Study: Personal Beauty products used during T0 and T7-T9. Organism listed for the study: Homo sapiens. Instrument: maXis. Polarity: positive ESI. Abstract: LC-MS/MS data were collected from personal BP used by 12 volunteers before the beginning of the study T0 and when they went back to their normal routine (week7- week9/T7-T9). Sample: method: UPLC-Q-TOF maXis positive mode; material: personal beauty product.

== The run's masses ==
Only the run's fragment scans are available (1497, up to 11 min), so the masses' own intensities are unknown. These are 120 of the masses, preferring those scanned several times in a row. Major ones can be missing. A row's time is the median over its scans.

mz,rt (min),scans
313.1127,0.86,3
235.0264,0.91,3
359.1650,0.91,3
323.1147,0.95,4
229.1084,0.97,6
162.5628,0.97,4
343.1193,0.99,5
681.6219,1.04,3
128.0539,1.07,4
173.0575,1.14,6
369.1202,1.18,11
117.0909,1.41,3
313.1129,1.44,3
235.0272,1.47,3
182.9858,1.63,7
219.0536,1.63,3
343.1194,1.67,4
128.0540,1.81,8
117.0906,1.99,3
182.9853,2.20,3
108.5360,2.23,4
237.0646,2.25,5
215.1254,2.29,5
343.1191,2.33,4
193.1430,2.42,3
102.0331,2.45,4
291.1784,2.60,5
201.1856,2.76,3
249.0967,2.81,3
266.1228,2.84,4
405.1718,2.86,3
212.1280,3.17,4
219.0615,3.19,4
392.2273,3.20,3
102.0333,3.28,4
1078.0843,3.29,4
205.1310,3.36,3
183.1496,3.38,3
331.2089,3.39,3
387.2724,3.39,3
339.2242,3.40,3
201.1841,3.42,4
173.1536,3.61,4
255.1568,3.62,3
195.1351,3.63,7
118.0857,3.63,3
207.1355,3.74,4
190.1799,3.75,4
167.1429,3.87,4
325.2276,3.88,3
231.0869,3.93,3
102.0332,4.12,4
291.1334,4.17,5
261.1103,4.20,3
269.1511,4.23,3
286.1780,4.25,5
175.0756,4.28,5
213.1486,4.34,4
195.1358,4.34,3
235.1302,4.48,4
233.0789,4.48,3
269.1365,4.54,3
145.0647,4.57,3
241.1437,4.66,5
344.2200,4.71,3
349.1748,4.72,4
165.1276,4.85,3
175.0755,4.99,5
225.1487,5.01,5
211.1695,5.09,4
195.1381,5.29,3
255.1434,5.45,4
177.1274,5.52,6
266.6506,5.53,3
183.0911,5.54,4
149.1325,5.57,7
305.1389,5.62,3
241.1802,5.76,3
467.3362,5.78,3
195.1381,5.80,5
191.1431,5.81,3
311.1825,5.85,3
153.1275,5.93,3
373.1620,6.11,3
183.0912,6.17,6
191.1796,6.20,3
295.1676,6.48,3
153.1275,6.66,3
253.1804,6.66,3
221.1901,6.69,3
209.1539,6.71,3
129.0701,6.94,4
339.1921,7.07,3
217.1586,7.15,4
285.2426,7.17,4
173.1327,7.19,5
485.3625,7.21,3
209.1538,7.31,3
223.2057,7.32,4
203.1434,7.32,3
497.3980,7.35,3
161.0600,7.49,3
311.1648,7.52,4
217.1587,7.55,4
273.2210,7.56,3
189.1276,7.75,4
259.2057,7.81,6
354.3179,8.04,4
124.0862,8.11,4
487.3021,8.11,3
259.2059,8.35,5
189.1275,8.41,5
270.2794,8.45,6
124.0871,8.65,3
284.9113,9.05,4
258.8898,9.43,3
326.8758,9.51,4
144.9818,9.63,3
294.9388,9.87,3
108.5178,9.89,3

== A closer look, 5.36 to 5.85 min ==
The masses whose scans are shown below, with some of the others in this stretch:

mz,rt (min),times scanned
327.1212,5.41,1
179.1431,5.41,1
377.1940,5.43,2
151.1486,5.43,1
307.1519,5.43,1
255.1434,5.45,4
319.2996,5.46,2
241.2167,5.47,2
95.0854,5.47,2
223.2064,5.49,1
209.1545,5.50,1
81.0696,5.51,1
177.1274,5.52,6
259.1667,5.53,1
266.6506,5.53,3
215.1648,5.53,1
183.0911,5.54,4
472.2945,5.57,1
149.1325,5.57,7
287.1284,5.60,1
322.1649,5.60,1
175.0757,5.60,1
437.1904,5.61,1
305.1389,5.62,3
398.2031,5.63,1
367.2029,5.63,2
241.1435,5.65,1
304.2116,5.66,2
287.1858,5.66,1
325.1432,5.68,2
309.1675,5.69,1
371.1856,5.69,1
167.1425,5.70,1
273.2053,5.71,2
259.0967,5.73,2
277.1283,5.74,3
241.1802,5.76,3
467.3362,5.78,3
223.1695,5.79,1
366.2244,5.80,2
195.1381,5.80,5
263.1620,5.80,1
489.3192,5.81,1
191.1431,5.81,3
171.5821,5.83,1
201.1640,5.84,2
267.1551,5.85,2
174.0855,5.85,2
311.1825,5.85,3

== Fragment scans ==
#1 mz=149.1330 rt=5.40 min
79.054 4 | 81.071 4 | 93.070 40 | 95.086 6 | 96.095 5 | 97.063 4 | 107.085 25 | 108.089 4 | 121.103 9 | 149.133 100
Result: The ion is C11H17+.
Ranked candidates for C11H18O [M+H-H2O]+:
2-(4-methylcyclohex-3-en-1-yl)but-3-en-2-ol, C=CC(C)(O)C1CC=C(C)CC1, p=7%
Nopol, CC1(C)C2CC=C(CCO)C1C2, p=7%
2,5,5-trimethyl-6-methylidenebicyclo[2.2.1]heptan-2-ol, C=C1C2CC(CC2(C)O)C1(C)C, p=7%
not listed, p=79%
Peak formulas, by exact mass:
149.133 precursor
107.085 C8H11+ (loss of C3H6)
95.086 C7H11+ (loss of C4H6)
93.070 C7H9+ (loss of C4H8)
81.071 C6H9+ (loss of C5H8)
79.054 C6H7+ (loss of C5H10)

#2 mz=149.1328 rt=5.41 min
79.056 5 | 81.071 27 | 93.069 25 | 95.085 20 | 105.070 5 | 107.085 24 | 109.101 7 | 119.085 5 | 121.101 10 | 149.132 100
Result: The ion is C11H17+.
Peak formulas, by exact mass:
149.132 precursor
121.101 C9H13+ (loss of C2H4)
119.085 C9H11+ (loss of C2H6)
109.101 C8H13+ (loss of C3H4)
107.085 C8H11+ (loss of C3H6)
105.070 C8H9+ (loss of C3H8)
95.085 C7H11+ (loss of C4H6)
93.069 C7H9+ (loss of C4H8)
81.071 C6H9+ (loss of C5H8)

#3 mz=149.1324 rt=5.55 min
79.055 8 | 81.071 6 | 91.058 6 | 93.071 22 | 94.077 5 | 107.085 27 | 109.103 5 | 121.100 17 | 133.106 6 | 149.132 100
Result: The ion is C11H17+.
Peak formulas, by exact mass:
149.132 precursor
121.100 C9H13+ (loss of C2H4)
107.085 C8H11+ (loss of C3H6)
93.071 C7H9+ (loss of C4H8)
81.071 C6H9+ (loss of C5H8)
79.055 C6H7+ (loss of C5H10)

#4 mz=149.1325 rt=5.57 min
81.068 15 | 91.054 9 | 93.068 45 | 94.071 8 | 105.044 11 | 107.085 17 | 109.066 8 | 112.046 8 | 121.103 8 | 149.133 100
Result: The ion is C11H17+. This scan alone may not settle the call.

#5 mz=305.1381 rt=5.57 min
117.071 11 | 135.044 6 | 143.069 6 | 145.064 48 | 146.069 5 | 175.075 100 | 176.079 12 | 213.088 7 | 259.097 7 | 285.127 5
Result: C17H21O5+; most likely C17H20O5 as [M+H]+. No structure assigned.
Peak formulas, by exact mass:
259.097 C15H15O4+ (loss of C2H6O)
175.075 C11H11O2+ (loss of C6H10O3)
145.064 C10H9O+ (loss of C7H12O4)
143.069 C7H11O3+ (loss of C10H10O2)
135.044 C8H7O2+ (loss of C9H14O3)
117.071 C9H9+ (loss of C8H12O5)

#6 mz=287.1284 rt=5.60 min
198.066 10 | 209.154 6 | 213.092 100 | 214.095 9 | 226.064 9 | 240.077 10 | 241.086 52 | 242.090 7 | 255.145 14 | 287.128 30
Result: C17H19O4+; most likely C17H18O4 as [M+H]+. No structure assigned.
Peak formulas, by exact mass:
287.128 precursor
241.086 C15H13O3+ (loss of C2H6O)
213.092 C14H13O2+ (loss of C3H6O2)

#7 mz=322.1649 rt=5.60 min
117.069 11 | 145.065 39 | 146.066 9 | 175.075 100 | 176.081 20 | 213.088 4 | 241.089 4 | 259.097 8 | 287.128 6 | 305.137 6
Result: Comes out with scan 5, and the two masses fit one molecule, C17H20O5, as [M+H]+ there and [M+NH4]+ here. That would make the ion C17H24NO5+.
Peak formulas, by exact mass:
305.137 C17H21O5+ (loss of NH3)
287.128 C17H19O4+ (loss of H2O + NH3)
259.097 C15H15O4+
175.075 C11H11O2+ (loss of C6H13NO3)
145.065 C10H9O+ (loss of C7H15NO4)
117.069 C9H9+

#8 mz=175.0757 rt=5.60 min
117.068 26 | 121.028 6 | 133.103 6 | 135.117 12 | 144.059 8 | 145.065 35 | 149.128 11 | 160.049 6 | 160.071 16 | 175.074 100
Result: Best ion formula, uncertain: C11H11O2+.

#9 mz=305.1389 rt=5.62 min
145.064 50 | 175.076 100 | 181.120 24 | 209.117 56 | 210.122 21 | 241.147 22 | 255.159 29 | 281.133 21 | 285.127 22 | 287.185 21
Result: Best ion formula, uncertain: C17H21O5+. Much of the strong signal is not assigned to this ion.

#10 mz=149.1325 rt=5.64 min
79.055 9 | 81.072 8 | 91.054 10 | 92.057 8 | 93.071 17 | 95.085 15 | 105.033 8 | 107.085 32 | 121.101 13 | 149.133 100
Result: The ion is C11H17+. This scan alone may not settle the call.
Peak formulas, by exact mass:
149.133 precursor
121.101 C9H13+ (loss of C2H4)
107.085 C8H11+ (loss of C3H6)
95.085 C7H11+ (loss of C4H6)
93.071 C7H9+ (loss of C4H8)
91.054 C7H7+ (loss of C4H10)
79.055 C6H7+ (loss of C5H10)

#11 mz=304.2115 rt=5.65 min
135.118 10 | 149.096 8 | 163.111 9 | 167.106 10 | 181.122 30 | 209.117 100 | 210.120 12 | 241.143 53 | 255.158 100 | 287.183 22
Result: Best ion formula, uncertain: C15H30NO5+.
Peak formulas, by exact mass:
287.183 C15H27O5+ (loss of NH3)
255.158 C14H23O4+
241.143 C13H21O4+
209.117 C12H17O3+
167.106 C10H15O2+
163.111 C11H15O+
149.096 C10H13O+
135.118 C10H15+

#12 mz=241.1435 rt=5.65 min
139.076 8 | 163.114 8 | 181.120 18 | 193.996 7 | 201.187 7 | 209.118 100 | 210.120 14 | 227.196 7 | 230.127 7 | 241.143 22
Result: Best ion formula, uncertain: C13H21O4+.
Peak formulas, by exact mass:
241.143 precursor
209.118 C12H17O3+ (loss of CH4O)
139.076 C8H11O2+ (loss of C5H10O2)

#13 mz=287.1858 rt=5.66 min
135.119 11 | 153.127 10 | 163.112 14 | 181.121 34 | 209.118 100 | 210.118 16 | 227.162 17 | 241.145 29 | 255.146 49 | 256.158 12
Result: C15H27O5+; most likely C15H26O5 as [M+H]+. No structure assigned.
Ranked candidates for C15H26O5 [M+H]+:
CCOC(=O)CCC(C(=O)C(C)C)C(=O)C(C)(C)OC, p=38%
7-O-ethyl 1-O-methyl 2-(2,2-dimethylpropanoyl)heptanedioate, CCOC(=O)CCCCC(C(=O)OC)C(=O)C(C)(C)C, p=5%
not listed, p=57%
Peak formulas, by exact mass:
241.145 C13H21O4+ (loss of C2H6O)
227.162 C13H23O3+ (loss of C2H4O2)
209.118 C12H17O3+
181.121 C11H17O2+ (loss of C4H10O3)
153.127 C10H17O+ (loss of C5H10O4)

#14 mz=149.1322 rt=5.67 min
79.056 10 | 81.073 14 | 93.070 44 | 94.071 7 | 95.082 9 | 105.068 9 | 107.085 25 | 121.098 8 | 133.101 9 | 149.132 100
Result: The ion is C11H17+.
Ranked candidates for C11H18O [M+H-H2O]+:
2-(4-methylcyclohex-3-en-1-yl)but-3-en-2-ol, C=CC(C)(O)C1CC=C(C)CC1, p=7%
Nopol, CC1(C)C2CC=C(CCO)C1C2, p=7%
2,5,5-trimethyl-6-methylidenebicyclo[2.2.1]heptan-2-ol, C=C1C2CC(CC2(C)O)C1(C)C, p=7%
not listed, p=79%
Peak formulas, by exact mass:
149.132 precursor
133.101 C10H13+ (loss of CH4)
107.085 C8H11+ (loss of C3H6)
105.068 C8H9+ (loss of C3H8)
93.070 C7H9+ (loss of C4H8)

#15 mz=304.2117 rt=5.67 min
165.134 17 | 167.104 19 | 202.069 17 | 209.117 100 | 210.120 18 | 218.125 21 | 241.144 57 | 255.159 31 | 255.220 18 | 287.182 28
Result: Comes out with scan 13, and together they fit one molecule, C15H26O5, as [M+H]+ there and [M+NH4]+ here. So this ion is probably C15H30NO5+.

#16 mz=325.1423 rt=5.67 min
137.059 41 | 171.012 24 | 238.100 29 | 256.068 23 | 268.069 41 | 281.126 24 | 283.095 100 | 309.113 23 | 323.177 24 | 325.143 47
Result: Appears at about the same time as scan 13, and together they fit one molecule, C15H26O5, as [M+H]+ there and [M+K]+ here. So this ion is probably C15H26KO5+.

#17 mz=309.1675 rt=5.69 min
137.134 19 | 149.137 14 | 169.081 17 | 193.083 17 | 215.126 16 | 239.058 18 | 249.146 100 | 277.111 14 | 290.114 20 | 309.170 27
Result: Appears at about the same time as scan 13, and together they fit one molecule, C15H26O5, as [M+H]+ there and [M+Na]+ here. The ion is then C15H26NaO5+.
Peak formulas, by exact mass:
309.170 precursor
249.146 C13H22NaO3+ (loss of C2H4O2)
193.083 C9H14NaO3+ (loss of C6H12O2)
137.134 C10H17+ (loss of C5H9NaO5)

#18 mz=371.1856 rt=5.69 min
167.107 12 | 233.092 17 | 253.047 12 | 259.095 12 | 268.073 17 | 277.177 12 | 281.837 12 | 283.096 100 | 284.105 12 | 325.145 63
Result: Best ion formula, uncertain: C22H27O5+.
Peak formulas, by exact mass:
325.145 C20H21O4+ (loss of C2H6O)
283.096 C17H15O4+ (loss of C5H12O)
259.095 C15H15O4+ (loss of C7H12O)
167.107 C10H15O2+

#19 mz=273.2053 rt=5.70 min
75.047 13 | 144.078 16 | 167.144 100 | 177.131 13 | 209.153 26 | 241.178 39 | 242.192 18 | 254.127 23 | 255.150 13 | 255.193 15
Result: Best ion formula, uncertain: C15H29O4+.
Ranked candidates for C15H28O4 [M+H]+:
methyl 2-(3,3-dimethoxy-2-pentylcyclopentyl)acetate, CCCCCC1C(CC(=O)OC)CCC1(OC)OC, p=38%
12-O-ethyl 1-O-methyl dodecanedioate, CCOC(=O)CCCCCCCCCCC(=O)OC, p=7%
methyl 2-(3,3-dimethoxy-4-pentylcyclopentyl)acetate, CCCCCC1CC(CC(=O)OC)CC1(OC)OC, p=6%
not listed, p=49%
Peak formulas, by exact mass:
241.178 C14H25O3+ (loss of CH4O)
209.153 C13H21O2+
167.144 C11H19O+ (loss of C4H10O3)

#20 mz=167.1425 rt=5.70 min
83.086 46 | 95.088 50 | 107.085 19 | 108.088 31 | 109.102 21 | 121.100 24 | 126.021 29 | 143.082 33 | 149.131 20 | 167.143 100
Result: Best ion formula, uncertain: C11H19O+. Possibly formed in the source.

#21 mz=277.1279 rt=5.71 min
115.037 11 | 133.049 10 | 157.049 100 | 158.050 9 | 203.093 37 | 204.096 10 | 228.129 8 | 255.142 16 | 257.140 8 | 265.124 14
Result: [M+H]+ of C12H20O7; best candidate, uncertain: Triethyl citrate, CCOC(=O)CC(O)(CC(=O)OCC)C(=O)OCC. Likely class: Carboxylic acids and derivatives.
Ranked candidates for C12H20O7 [M+H]+:
Triethyl citrate, CCOC(=O)CC(O)(CC(=O)OCC)C(=O)OCC, p=62%
not listed, p=38%
Peak formulas, by exact mass:
203.093 C9H15O5+ (loss of C3H6O2)
157.049 C7H9O4+ (loss of C5H12O3)
133.049 C5H9O4+ (loss of C7H12O3)

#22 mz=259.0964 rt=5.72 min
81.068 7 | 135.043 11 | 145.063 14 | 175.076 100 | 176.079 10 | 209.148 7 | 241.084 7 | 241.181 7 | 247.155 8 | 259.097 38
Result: C15H15O4+; most likely C15H14O4 as [M+H]+. No structure assigned.
Ranked candidates for C15H14O4 [M+H]+:
Acetomenaphthone, CC(=O)Oc1cc(C)c(OC(C)=O)c2ccccc12, p=32%
CC(=O)Oc1ccc(OC(C)=O)c2c1C1C=CC2C1, p=8%
[3-acetyloxy-4-(3-methylbut-3-en-1-ynyl)phenyl] acetate, C=C(C)C#Cc1ccc(OC(C)=O)cc1OC(C)=O, p=5%
[4-acetyloxy-3-(3-methylbut-3-en-1-ynyl)phenyl] acetate, C=C(C)C#Cc1cc(OC(C)=O)ccc1OC(C)=O, p=5%
CC(=O)Oc1cc2c(cc1OC(C)=O)C1C=CC2C1, p=4%
not listed, p=46%
Peak formulas, by exact mass:
259.097 precursor
241.084 C15H13O3+ (loss of H2O)
175.076 C11H11O2+ (loss of C4H4O2)
135.043 C8H7O2+ (loss of C7H8O2)

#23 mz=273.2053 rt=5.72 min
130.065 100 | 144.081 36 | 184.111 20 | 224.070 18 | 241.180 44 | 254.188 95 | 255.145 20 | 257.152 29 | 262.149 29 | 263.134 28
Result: Best ion formula, uncertain: C15H29O4+. This scan alone may not settle the call. Much of the strong signal is not assigned to this ion.

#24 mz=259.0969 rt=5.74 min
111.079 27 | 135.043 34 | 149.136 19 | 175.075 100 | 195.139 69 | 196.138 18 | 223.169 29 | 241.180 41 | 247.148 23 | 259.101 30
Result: Best ion formula, uncertain: C15H15O4+. Much of the strong signal is not assigned to this ion.

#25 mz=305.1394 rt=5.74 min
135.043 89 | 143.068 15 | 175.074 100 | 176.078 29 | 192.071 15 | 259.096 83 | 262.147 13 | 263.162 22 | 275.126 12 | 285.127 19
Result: Best ion formula, uncertain: C17H21O5+.
Peak formulas, by exact mass:
275.126 C16H19O4+ (loss of CH2O)
259.096 C15H15O4+ (loss of C2H6O)
175.074 C11H11O2+ (loss of C6H10O3)
135.043 C8H7O2+ (loss of C9H14O3)

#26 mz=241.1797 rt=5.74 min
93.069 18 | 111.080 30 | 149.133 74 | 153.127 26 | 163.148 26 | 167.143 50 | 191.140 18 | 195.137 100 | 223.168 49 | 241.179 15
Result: The ion is C14H25O3+.
Peak formulas, by exact mass:
241.179 precursor
223.168 C14H23O2+ (loss of H2O)
195.137 C12H19O2+ (loss of C2H6O)
167.143 C11H19O+ (loss of C3H6O2)
163.148 C12H19+ (loss of C2H6O3)
153.127 C10H17O+ (loss of C4H8O2)
149.133 C11H17+ (loss of C3H8O3)
111.080 C7H11O+ (loss of C7H14O2)
93.069 C7H9+ (loss of C7H16O3)

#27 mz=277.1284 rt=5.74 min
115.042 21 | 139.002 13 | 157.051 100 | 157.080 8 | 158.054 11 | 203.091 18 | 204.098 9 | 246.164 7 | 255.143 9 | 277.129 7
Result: [M+H]+ of C12H20O7; best candidate, uncertain: Triethyl citrate, CCOC(=O)CC(O)(CC(=O)OCC)C(=O)OCC.
Ranked candidates for C12H20O7 [M+H]+:
Triethyl citrate, CCOC(=O)CC(O)(CC(=O)OCC)C(=O)OCC, p=62%
not listed, p=38%
Peak formulas, by exact mass:
277.129 precursor
203.091 C9H15O5+ (loss of C3H6O2)
157.051 C7H9O4+ (loss of C5H12O3)

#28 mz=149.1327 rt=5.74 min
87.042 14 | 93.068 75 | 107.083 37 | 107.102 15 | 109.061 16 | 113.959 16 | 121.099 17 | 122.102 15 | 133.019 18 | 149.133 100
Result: The ion is C11H17+. Possibly formed in the source.

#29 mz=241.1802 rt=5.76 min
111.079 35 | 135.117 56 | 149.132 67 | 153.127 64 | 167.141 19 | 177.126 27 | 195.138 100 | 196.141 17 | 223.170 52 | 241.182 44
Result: The ion is C14H25O3+.
Peak formulas, by exact mass:
241.182 precursor
223.170 C14H23O2+ (loss of H2O)
195.138 C12H19O2+ (loss of C2H6O)
177.126 C12H17O+
167.141 C11H19O+ (loss of C3H6O2)
153.127 C10H17O+ (loss of C4H8O2)
149.132 C11H17+ (loss of C3H8O3)
135.117 C10H15+ (loss of C4H10O3)
111.079 C7H11O+ (loss of C7H14O2)

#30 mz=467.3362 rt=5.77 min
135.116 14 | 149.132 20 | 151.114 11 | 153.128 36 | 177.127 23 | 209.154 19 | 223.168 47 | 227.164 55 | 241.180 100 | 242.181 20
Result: C27H47O6+; most likely C27H46O6 as [M+H]+. No structure assigned.
Peak formulas, by exact mass:
241.180 C14H25O3+
227.164 C13H23O3+
223.168 C14H23O2+
209.154 C13H21O2+
177.127 C12H17O+
153.128 C10H17O+
149.132 C11H17+
135.116 C10H15+

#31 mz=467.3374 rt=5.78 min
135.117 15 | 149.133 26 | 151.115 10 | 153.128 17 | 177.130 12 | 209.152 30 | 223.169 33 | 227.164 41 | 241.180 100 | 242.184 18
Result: C27H47O6+; most likely C27H46O6 as [M+H]+. No structure assigned.
Peak formulas, by exact mass:
241.180 C14H25O3+
227.164 C13H23O3+
223.169 C14H23O2+
209.152 C13H21O2+
153.128 C10H17O+
149.133 C11H17+
135.117 C10H15+

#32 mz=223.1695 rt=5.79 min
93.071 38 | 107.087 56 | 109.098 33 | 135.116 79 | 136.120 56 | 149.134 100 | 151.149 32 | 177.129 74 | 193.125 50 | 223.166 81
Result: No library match. No confident formula. By mass alone: 151.149 C11H19+, 93.071 C7H9+.

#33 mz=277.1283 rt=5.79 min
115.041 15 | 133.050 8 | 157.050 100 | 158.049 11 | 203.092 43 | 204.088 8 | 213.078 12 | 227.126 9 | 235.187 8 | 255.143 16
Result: [M+H]+ of C12H20O7; best candidate, uncertain: Triethyl citrate, CCOC(=O)CC(O)(CC(=O)OCC)C(=O)OCC.
Ranked candidates for C12H20O7 [M+H]+:
Triethyl citrate, CCOC(=O)CC(O)(CC(=O)OCC)C(=O)OCC, p=62%
not listed, p=38%
Peak formulas, by exact mass:
203.092 C9H15O5+ (loss of C3H6O2)
157.050 C7H9O4+ (loss of C5H12O3)
133.050 C5H9O4+ (loss of C7H12O3)

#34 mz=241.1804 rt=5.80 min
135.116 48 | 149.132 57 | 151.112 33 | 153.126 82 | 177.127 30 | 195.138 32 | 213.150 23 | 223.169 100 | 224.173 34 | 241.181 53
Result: The ion is C14H25O3+.
Peak formulas, by exact mass:
241.181 precursor
223.169 C14H23O2+ (loss of H2O)
195.138 C12H19O2+ (loss of C2H6O)
177.127 C12H17O+
153.126 C10H17O+ (loss of C4H8O2)
151.112 C10H15O+ (loss of C4H10O2)
149.132 C11H17+ (loss of C3H8O3)
135.116 C10H15+ (loss of C4H10O3)

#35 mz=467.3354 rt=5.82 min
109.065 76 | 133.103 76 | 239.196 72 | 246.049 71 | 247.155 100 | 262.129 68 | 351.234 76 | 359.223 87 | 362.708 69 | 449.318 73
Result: The ion is C27H47O6+. This scan alone may not settle the call. Much of the strong signal is not assigned to this ion.

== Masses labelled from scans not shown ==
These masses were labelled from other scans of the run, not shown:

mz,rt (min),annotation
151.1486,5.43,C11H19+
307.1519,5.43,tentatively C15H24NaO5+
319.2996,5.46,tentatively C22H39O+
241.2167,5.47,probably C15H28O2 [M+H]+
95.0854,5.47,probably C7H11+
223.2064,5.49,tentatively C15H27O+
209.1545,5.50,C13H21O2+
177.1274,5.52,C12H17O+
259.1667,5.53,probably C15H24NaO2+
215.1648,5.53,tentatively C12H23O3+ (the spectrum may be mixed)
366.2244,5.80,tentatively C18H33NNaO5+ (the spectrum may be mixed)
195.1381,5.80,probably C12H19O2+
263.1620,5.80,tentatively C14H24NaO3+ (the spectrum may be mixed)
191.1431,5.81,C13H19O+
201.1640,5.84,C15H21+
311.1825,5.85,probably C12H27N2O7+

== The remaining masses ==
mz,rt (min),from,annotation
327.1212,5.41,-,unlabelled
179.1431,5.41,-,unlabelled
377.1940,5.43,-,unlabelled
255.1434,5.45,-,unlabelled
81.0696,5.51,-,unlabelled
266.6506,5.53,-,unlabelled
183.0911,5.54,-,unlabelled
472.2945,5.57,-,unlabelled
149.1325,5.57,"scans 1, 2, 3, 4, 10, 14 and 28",C11H17+
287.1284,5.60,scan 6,probably C17H18O4 [M+H]+
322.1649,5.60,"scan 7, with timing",probably [M+NH4]+ of the molecule that gives 305.1389 (C17H20O5)
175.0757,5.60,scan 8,tentatively C11H11O2+
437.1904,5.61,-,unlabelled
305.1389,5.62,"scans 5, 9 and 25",probably C17H20O5 [M+H]+
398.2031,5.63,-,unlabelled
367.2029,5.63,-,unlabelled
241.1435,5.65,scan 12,tentatively C13H21O4+
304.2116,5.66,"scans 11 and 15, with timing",probably [M+NH4]+ of the molecule that gives 287.1858 (C15H26O5)
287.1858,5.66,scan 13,probably C15H26O5 [M+H]+
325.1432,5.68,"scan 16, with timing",probably [M+K]+ of the molecule that gives 287.1858 (C15H26O5)
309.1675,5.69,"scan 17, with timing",probably [M+Na]+ of the molecule that gives 287.1858 (C15H26O5)
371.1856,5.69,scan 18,tentatively C22H27O5+
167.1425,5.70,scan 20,tentatively C11H19O+
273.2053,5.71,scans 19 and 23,tentatively C15H29O4+
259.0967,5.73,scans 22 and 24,probably C15H14O4 [M+H]+
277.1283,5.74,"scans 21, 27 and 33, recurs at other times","tentatively Triethyl citrate, C12H20O7 [M+H]+, usually a lab contaminant (perhaps background, or a peak's tail)"
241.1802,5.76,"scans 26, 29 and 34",C14H25O3+
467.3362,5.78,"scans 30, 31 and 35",probably C27H46O6 [M+H]+
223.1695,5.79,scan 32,unlabelled
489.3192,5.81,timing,probably [M+Na]+ of the molecule that gives 467.3362 (C27H46O6)
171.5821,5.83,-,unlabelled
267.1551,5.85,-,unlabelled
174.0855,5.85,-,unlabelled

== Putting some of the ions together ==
- At 5.62 min, 2 masses probably come from one molecule, C17H20O5: 305.1389 [M+H]+ and 322.1649 [M+NH4]+.
- At 5.66 min, 4 masses probably come from one molecule, C15H26O5: 287.1858 [M+H]+, 309.1675 [M+Na]+, 304.2116 [M+NH4]+ and 325.1432 [M+K]+.
- At 5.78 min, 2 masses probably come from one molecule, C27H46O6: 467.3362 [M+H]+ and 489.3192 [M+Na]+.